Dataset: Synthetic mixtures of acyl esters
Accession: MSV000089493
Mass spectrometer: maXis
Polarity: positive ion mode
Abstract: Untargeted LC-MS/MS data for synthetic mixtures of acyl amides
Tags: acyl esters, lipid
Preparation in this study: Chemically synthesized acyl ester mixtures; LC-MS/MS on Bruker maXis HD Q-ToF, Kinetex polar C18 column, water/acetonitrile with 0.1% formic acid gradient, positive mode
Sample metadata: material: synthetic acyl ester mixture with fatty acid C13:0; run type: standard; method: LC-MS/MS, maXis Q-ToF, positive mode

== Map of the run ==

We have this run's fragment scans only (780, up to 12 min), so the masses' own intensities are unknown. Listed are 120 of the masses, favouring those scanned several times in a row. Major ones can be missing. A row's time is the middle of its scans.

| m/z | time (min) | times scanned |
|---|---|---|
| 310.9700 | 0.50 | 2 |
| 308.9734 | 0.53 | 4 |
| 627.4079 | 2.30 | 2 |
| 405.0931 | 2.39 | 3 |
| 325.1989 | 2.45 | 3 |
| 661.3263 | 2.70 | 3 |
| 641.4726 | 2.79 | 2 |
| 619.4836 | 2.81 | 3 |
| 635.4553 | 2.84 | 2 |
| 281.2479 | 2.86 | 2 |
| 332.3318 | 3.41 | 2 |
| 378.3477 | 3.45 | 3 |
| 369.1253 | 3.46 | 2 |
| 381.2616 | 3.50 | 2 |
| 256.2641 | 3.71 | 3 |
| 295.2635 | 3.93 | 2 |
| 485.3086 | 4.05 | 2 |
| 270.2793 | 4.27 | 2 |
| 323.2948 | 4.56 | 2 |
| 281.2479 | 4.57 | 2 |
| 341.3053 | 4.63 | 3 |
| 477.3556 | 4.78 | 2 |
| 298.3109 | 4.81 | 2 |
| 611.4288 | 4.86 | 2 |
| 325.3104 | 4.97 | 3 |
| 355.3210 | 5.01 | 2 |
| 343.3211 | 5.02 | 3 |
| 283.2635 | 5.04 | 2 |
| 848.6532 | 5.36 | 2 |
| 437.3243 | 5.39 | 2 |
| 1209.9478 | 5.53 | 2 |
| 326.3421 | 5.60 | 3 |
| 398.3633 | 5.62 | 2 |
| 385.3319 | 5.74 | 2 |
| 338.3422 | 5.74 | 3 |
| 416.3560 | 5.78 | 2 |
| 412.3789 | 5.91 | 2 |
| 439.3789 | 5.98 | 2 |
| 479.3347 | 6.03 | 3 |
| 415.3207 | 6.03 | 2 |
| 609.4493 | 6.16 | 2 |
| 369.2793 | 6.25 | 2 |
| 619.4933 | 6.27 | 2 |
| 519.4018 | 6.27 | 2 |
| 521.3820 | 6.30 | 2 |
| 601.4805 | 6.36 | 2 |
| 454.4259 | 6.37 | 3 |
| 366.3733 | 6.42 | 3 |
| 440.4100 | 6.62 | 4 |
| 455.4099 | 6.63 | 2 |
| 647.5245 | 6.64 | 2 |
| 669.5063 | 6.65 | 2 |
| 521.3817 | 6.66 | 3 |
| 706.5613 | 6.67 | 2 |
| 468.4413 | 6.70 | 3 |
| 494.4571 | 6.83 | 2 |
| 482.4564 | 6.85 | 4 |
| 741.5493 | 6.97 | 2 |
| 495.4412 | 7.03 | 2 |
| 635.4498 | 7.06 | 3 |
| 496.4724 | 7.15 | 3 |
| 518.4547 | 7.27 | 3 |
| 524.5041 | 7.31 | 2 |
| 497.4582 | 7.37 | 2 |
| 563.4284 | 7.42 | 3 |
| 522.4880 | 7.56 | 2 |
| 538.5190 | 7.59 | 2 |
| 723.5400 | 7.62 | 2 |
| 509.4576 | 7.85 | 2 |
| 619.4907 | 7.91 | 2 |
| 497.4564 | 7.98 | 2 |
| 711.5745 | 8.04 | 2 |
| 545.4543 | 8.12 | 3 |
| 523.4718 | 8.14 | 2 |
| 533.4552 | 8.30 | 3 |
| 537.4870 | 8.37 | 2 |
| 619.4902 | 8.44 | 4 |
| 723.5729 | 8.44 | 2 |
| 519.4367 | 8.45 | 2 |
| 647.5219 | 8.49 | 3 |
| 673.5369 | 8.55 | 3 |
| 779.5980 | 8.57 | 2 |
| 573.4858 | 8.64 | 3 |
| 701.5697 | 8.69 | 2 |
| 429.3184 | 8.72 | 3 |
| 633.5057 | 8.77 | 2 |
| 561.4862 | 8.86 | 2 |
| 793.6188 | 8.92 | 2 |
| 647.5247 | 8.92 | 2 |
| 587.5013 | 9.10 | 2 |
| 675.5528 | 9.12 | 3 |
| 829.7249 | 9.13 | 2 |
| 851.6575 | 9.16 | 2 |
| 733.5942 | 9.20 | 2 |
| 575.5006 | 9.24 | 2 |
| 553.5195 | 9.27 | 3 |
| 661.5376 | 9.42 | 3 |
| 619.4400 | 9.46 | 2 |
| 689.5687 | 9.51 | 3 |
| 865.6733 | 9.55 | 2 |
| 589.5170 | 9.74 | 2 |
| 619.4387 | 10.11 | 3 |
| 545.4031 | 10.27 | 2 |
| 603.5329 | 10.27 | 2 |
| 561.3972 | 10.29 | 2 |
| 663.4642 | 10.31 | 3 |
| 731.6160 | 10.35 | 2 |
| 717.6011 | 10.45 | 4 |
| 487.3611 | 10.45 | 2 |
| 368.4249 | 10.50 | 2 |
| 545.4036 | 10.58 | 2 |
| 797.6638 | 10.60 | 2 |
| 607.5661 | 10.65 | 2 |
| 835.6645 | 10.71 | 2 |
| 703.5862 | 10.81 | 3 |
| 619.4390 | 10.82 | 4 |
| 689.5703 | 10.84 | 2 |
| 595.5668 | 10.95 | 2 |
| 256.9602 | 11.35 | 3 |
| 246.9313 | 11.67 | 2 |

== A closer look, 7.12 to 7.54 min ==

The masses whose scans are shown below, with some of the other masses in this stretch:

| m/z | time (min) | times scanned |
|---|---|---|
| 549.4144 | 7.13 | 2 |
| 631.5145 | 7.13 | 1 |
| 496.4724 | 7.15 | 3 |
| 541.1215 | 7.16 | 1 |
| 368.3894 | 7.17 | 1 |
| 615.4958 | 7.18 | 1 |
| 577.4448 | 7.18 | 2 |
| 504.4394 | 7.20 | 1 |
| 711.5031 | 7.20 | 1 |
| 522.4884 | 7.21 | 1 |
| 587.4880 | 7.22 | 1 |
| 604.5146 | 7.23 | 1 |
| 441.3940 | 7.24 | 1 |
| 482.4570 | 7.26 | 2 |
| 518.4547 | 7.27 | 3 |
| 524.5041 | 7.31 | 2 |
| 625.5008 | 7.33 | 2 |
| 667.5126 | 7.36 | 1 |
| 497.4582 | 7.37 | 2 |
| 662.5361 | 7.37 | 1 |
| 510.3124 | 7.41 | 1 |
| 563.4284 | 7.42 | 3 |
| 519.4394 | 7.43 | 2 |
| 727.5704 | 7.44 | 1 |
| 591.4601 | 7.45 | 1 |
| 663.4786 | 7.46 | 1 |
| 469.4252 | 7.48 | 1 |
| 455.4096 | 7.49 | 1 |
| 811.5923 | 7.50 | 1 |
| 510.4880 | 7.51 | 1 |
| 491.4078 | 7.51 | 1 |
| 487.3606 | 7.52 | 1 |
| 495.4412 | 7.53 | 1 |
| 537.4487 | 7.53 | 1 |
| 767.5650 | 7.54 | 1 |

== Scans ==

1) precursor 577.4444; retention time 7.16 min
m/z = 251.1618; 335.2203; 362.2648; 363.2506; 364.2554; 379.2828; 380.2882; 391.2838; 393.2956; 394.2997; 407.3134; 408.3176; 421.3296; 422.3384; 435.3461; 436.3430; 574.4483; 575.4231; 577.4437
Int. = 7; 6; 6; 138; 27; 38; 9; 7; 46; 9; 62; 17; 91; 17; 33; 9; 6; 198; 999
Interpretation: Ion formula C33H62NaO6+; adduct and structure open. This scan alone may not settle the call.
Fragment ions:
- 363.2506 C20H36NaO4+
- 407.3134 C23H44NaO4+
- 421.3296 C24H46NaO4+
- 435.3461 C27H47O4+
- 577.4437 C33H62NaO6+ (precursor)

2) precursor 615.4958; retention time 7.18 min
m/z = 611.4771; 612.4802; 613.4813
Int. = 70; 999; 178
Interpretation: Best ion formula, uncertain: C37H68NaO5+. Another ion of the same compound would help confirm this. Some main peaks are unassigned, so the spectrum may be mixed.

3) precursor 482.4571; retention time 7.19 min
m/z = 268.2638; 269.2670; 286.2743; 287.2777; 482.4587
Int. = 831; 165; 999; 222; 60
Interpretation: C30H60NO3+; most likely C30H59NO3 as [M+H]+. No structure assigned.
Fragment ions:
- 268.2638 C17H34NO+
- 286.2743 C17H36NO2+
- 482.4587 C30H60NO3+ (precursor)

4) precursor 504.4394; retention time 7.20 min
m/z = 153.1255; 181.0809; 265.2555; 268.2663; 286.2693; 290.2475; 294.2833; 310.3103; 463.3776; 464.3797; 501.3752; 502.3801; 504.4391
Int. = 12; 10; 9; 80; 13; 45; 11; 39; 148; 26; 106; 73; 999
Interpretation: Elutes with scan 3, and the two masses fit one molecule, C30H59NO3, as [M+H]+ there and [M+Na]+ here. That would make the ion C30H59NNaO3+.

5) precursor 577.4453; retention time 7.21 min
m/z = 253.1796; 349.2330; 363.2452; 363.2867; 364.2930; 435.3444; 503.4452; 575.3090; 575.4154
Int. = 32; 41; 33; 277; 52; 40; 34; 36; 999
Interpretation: Ion formula C33H62NaO6+; adduct and structure open. This scan alone may not settle the call.

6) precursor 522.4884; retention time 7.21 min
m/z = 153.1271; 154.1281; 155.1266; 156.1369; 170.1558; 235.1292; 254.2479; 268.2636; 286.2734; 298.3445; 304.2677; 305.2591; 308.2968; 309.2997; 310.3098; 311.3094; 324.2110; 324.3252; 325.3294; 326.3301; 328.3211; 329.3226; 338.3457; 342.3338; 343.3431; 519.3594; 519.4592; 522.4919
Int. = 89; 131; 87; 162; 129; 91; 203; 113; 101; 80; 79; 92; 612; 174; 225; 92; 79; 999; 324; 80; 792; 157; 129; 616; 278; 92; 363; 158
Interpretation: Best ion formula, uncertain: C33H64NO3+.

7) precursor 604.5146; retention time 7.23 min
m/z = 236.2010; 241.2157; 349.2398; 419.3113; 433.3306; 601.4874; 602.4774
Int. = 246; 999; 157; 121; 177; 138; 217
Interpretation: Tentative formulas, best first: C34H70NO7+ 0.45.

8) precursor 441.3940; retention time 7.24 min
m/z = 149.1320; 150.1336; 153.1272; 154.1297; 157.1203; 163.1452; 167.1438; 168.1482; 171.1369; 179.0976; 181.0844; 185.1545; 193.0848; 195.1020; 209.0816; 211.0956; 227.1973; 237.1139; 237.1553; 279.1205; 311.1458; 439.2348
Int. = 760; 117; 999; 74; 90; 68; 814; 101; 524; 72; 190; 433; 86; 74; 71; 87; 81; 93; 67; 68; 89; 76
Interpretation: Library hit: CCCCCCCCCCCCC(=O)OC(CCCCCCCCCCC)CC(=O)O; C27H52O4; [M+H]+. Branching and double-bond position are not determined by this spectrum.
Fragment ions:
- 149.1320 C11H17+
- 153.1272 C10H17O+
- 167.1438 C11H19O+
- 171.1369 C10H19O2+

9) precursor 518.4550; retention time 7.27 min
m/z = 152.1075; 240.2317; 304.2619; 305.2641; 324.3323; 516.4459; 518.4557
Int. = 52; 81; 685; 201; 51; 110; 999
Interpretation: Best ion formula, uncertain: C31H61NNaO3+. Another ion of the same compound would help confirm this.
Fragment ions:
- 152.1075 C9H14NO+
- 240.2317 C15H30NO+
- 304.2619 C18H35NNaO+
- 518.4557 C31H61NNaO3+ (precursor)

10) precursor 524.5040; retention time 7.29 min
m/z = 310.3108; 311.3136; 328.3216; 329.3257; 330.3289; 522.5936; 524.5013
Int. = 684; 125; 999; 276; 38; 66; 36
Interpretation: Ion formula C33H66NO3+; adduct and structure open.
Fragment ions:
- 310.3108 C20H40NO+
- 328.3216 C20H42NO2+
- 524.5013 C33H66NO3+ (precursor)

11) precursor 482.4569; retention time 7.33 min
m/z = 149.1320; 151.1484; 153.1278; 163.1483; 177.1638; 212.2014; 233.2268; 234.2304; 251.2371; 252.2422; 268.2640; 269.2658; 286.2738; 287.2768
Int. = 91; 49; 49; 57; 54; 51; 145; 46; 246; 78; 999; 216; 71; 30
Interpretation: C30H60NO3+; most likely C30H59NO3 as [M+H]+. No structure assigned.
Fragment ions:
- 149.1320 C11H17+
- 151.1484 C11H19+
- 153.1278 C10H17O+
- 163.1483 C12H19+
- 177.1638 C13H21+
- 212.2014 C13H26NO+
- 233.2268 C17H29+
- 251.2371 C17H31O+
- 268.2640 C17H34NO+
- 286.2738 C17H36NO2+

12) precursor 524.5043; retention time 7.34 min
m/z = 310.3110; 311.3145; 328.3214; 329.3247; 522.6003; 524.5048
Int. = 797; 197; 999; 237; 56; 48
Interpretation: Ion formula C33H66NO3+; adduct and structure open.
Fragment ions:
- 310.3110 C20H40NO+
- 328.3214 C20H42NO2+
- 524.5048 C33H66NO3+ (precursor)

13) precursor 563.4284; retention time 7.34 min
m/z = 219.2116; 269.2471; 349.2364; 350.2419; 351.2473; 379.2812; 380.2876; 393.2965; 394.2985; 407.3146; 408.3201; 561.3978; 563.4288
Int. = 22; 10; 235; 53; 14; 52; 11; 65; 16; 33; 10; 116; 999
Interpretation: Best ion formula, uncertain: C32H60NaO6+. This scan alone may not settle the call.

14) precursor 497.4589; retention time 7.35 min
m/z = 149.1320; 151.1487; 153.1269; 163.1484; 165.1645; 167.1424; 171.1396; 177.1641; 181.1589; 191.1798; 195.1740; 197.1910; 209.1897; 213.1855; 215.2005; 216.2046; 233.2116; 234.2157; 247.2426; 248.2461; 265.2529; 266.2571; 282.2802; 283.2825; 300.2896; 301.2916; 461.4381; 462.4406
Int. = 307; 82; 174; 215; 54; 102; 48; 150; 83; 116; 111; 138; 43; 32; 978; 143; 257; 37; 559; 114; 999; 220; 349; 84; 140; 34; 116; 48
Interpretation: Ion formula C31H61O4+; adduct and structure open. Class: Fatty Acyls.
Fragment ions:
- 149.1320 C11H17+
- 151.1487 C11H19+
- 153.1269 C10H17O+
- 163.1484 C12H19+
- 165.1645 C12H21+
- 167.1424 C11H19O+
- 177.1641 C13H21+
- 181.1589 C12H21O+
- 191.1798 C14H23+
- 195.1740 C13H23O+
- 209.1897 C14H25O+
- 215.2005 C13H27O2+
- 233.2116 C13H29O3+
- 247.2426 C18H31+
- 265.2529 C18H33O+

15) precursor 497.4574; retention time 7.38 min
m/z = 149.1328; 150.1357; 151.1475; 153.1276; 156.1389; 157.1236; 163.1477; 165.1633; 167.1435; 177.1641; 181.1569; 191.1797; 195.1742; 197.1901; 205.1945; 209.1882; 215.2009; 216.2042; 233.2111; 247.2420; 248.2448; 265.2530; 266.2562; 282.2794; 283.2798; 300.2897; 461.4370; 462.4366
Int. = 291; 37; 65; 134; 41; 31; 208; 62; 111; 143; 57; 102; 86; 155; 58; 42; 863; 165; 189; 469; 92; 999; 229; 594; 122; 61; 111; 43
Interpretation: Ion formula C31H61O4+; adduct and structure open. Class: Fatty Acyls.
Fragment ions:
- 149.1328 C11H17+
- 151.1475 C11H19+
- 153.1276 C10H17O+
- 163.1477 C12H19+
- 165.1633 C12H21+
- 167.1435 C11H19O+
- 177.1641 C13H21+
- 191.1797 C14H23+
- 195.1742 C13H23O+
- 197.1901 C13H25O+
- 205.1945 C15H25+
- 215.2009 C13H27O2+
- 233.2111 C13H29O3+
- 247.2420 C18H31+
- 265.2530 C18H33O+

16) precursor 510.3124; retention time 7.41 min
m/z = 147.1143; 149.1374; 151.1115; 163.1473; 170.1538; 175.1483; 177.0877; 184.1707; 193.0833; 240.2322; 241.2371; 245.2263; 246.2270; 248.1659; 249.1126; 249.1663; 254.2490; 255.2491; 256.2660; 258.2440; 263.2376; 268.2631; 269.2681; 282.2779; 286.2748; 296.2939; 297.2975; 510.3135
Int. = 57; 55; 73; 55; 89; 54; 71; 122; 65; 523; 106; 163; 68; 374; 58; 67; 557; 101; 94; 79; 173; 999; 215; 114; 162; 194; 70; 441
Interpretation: Fragments with one fitting formula: 170.1538 C10H20NO+, 151.1115 C10H15O+.

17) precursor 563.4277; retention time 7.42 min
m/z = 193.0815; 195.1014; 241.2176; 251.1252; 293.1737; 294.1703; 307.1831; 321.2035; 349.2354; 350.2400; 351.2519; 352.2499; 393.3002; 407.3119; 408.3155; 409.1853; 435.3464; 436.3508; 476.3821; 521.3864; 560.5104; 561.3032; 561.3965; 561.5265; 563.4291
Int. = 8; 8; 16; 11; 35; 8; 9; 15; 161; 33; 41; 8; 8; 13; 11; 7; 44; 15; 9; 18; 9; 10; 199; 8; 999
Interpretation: Best ion formula, uncertain: C32H60NaO6+. This scan alone may not settle the call.
Fragment ions:
- 195.1014 C11H15O3+
- 251.1252 C12H20NaO4+
- 293.1737 C17H25O4+
- 321.2035 C17H30NaO4+
- 349.2354 C19H34NaO4+
- 351.2519 C21H35O4+
- 407.3119 C23H44NaO4+
- 435.3464 C27H47O4+
- 563.4291 C32H60NaO6+ (precursor)

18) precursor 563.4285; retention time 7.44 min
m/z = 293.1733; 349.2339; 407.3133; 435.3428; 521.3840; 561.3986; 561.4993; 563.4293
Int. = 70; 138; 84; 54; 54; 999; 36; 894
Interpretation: Ion formula C32H60NaO6+; adduct and structure open. This scan alone may not settle the call.

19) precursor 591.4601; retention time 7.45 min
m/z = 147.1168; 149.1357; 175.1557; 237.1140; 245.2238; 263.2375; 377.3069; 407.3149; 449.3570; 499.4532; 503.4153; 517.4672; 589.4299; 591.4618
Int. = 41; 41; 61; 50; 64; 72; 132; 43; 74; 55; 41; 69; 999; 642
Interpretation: Best ion formula, uncertain: C34H64NaO6+. Another ion of the same compound would help confirm this.

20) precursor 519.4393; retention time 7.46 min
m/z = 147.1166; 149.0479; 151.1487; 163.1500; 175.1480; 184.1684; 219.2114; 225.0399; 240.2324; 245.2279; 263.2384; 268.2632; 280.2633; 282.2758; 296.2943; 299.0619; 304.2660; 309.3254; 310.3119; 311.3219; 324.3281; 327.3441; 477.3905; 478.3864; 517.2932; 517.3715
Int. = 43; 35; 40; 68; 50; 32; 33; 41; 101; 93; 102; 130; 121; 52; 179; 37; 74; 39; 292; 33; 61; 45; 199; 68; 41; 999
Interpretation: Ion formula C31H60NaO4+; adduct and structure open. Another ion of the same compound would help confirm this.

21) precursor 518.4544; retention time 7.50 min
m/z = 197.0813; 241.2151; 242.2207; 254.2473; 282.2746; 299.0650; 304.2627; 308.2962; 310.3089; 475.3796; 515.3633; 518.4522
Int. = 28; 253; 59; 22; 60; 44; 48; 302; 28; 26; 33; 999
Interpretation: Best ion formula, uncertain: C31H61NNaO3+. Another ion of the same compound would help confirm this.

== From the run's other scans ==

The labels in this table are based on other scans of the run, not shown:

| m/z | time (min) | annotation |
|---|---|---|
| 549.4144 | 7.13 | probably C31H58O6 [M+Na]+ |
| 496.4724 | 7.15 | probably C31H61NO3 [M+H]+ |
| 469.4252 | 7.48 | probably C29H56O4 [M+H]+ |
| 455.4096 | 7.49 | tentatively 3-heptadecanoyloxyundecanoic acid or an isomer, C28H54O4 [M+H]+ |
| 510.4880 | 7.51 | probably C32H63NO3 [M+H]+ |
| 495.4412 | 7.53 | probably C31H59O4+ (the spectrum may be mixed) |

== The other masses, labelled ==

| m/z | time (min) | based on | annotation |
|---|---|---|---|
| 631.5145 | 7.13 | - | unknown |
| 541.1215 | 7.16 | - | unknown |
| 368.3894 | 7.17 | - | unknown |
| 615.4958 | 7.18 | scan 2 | tentatively C37H68NaO5+ (the spectrum may be mixed) |
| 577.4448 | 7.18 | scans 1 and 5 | probably C33H62NaO6+ |
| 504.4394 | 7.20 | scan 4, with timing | probably [M+Na]+ of the molecule that gives 482.4570 (C30H59NO3) |
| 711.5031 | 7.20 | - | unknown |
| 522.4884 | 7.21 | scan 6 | tentatively C33H64NO3+ |
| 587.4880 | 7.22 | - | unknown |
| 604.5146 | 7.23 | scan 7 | unknown |
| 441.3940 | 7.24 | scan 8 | putatively CCCCCCCCCCCCC(=O)OC(CCCCCCCCCCC)CC(=O)O or an isomer, C27H52O4 [M+H]+ |
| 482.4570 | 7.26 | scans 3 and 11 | probably C30H59NO3 [M+H]+ |
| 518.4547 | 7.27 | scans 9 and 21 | tentatively C31H61NNaO3+ |
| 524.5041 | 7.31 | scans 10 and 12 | C33H66NO3+ |
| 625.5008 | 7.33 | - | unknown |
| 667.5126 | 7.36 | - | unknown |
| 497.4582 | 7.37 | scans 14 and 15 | C31H61O4+ |
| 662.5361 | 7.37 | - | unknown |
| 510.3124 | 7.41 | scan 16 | unknown |
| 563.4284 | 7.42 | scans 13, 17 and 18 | tentatively C32H60NaO6+ |
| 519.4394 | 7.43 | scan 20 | probably C31H60NaO4+ |
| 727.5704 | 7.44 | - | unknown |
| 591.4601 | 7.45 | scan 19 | tentatively C34H64NaO6+ |
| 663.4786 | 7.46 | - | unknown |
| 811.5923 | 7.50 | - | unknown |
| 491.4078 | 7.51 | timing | probably [M+Na]+ of the molecule that gives 469.4252 (C29H56O4) |
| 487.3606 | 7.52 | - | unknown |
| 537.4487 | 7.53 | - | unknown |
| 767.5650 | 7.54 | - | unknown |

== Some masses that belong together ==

- At 7.26 min, 2 masses probably come from one molecule, C30H59NO3: 482.4570 [M+H]+ and 504.4394 [M+Na]+.
- At 7.48 min, 2 masses probably come from one molecule, C29H56O4: 469.4252 [M+H]+ and 491.4078 [M+Na]+.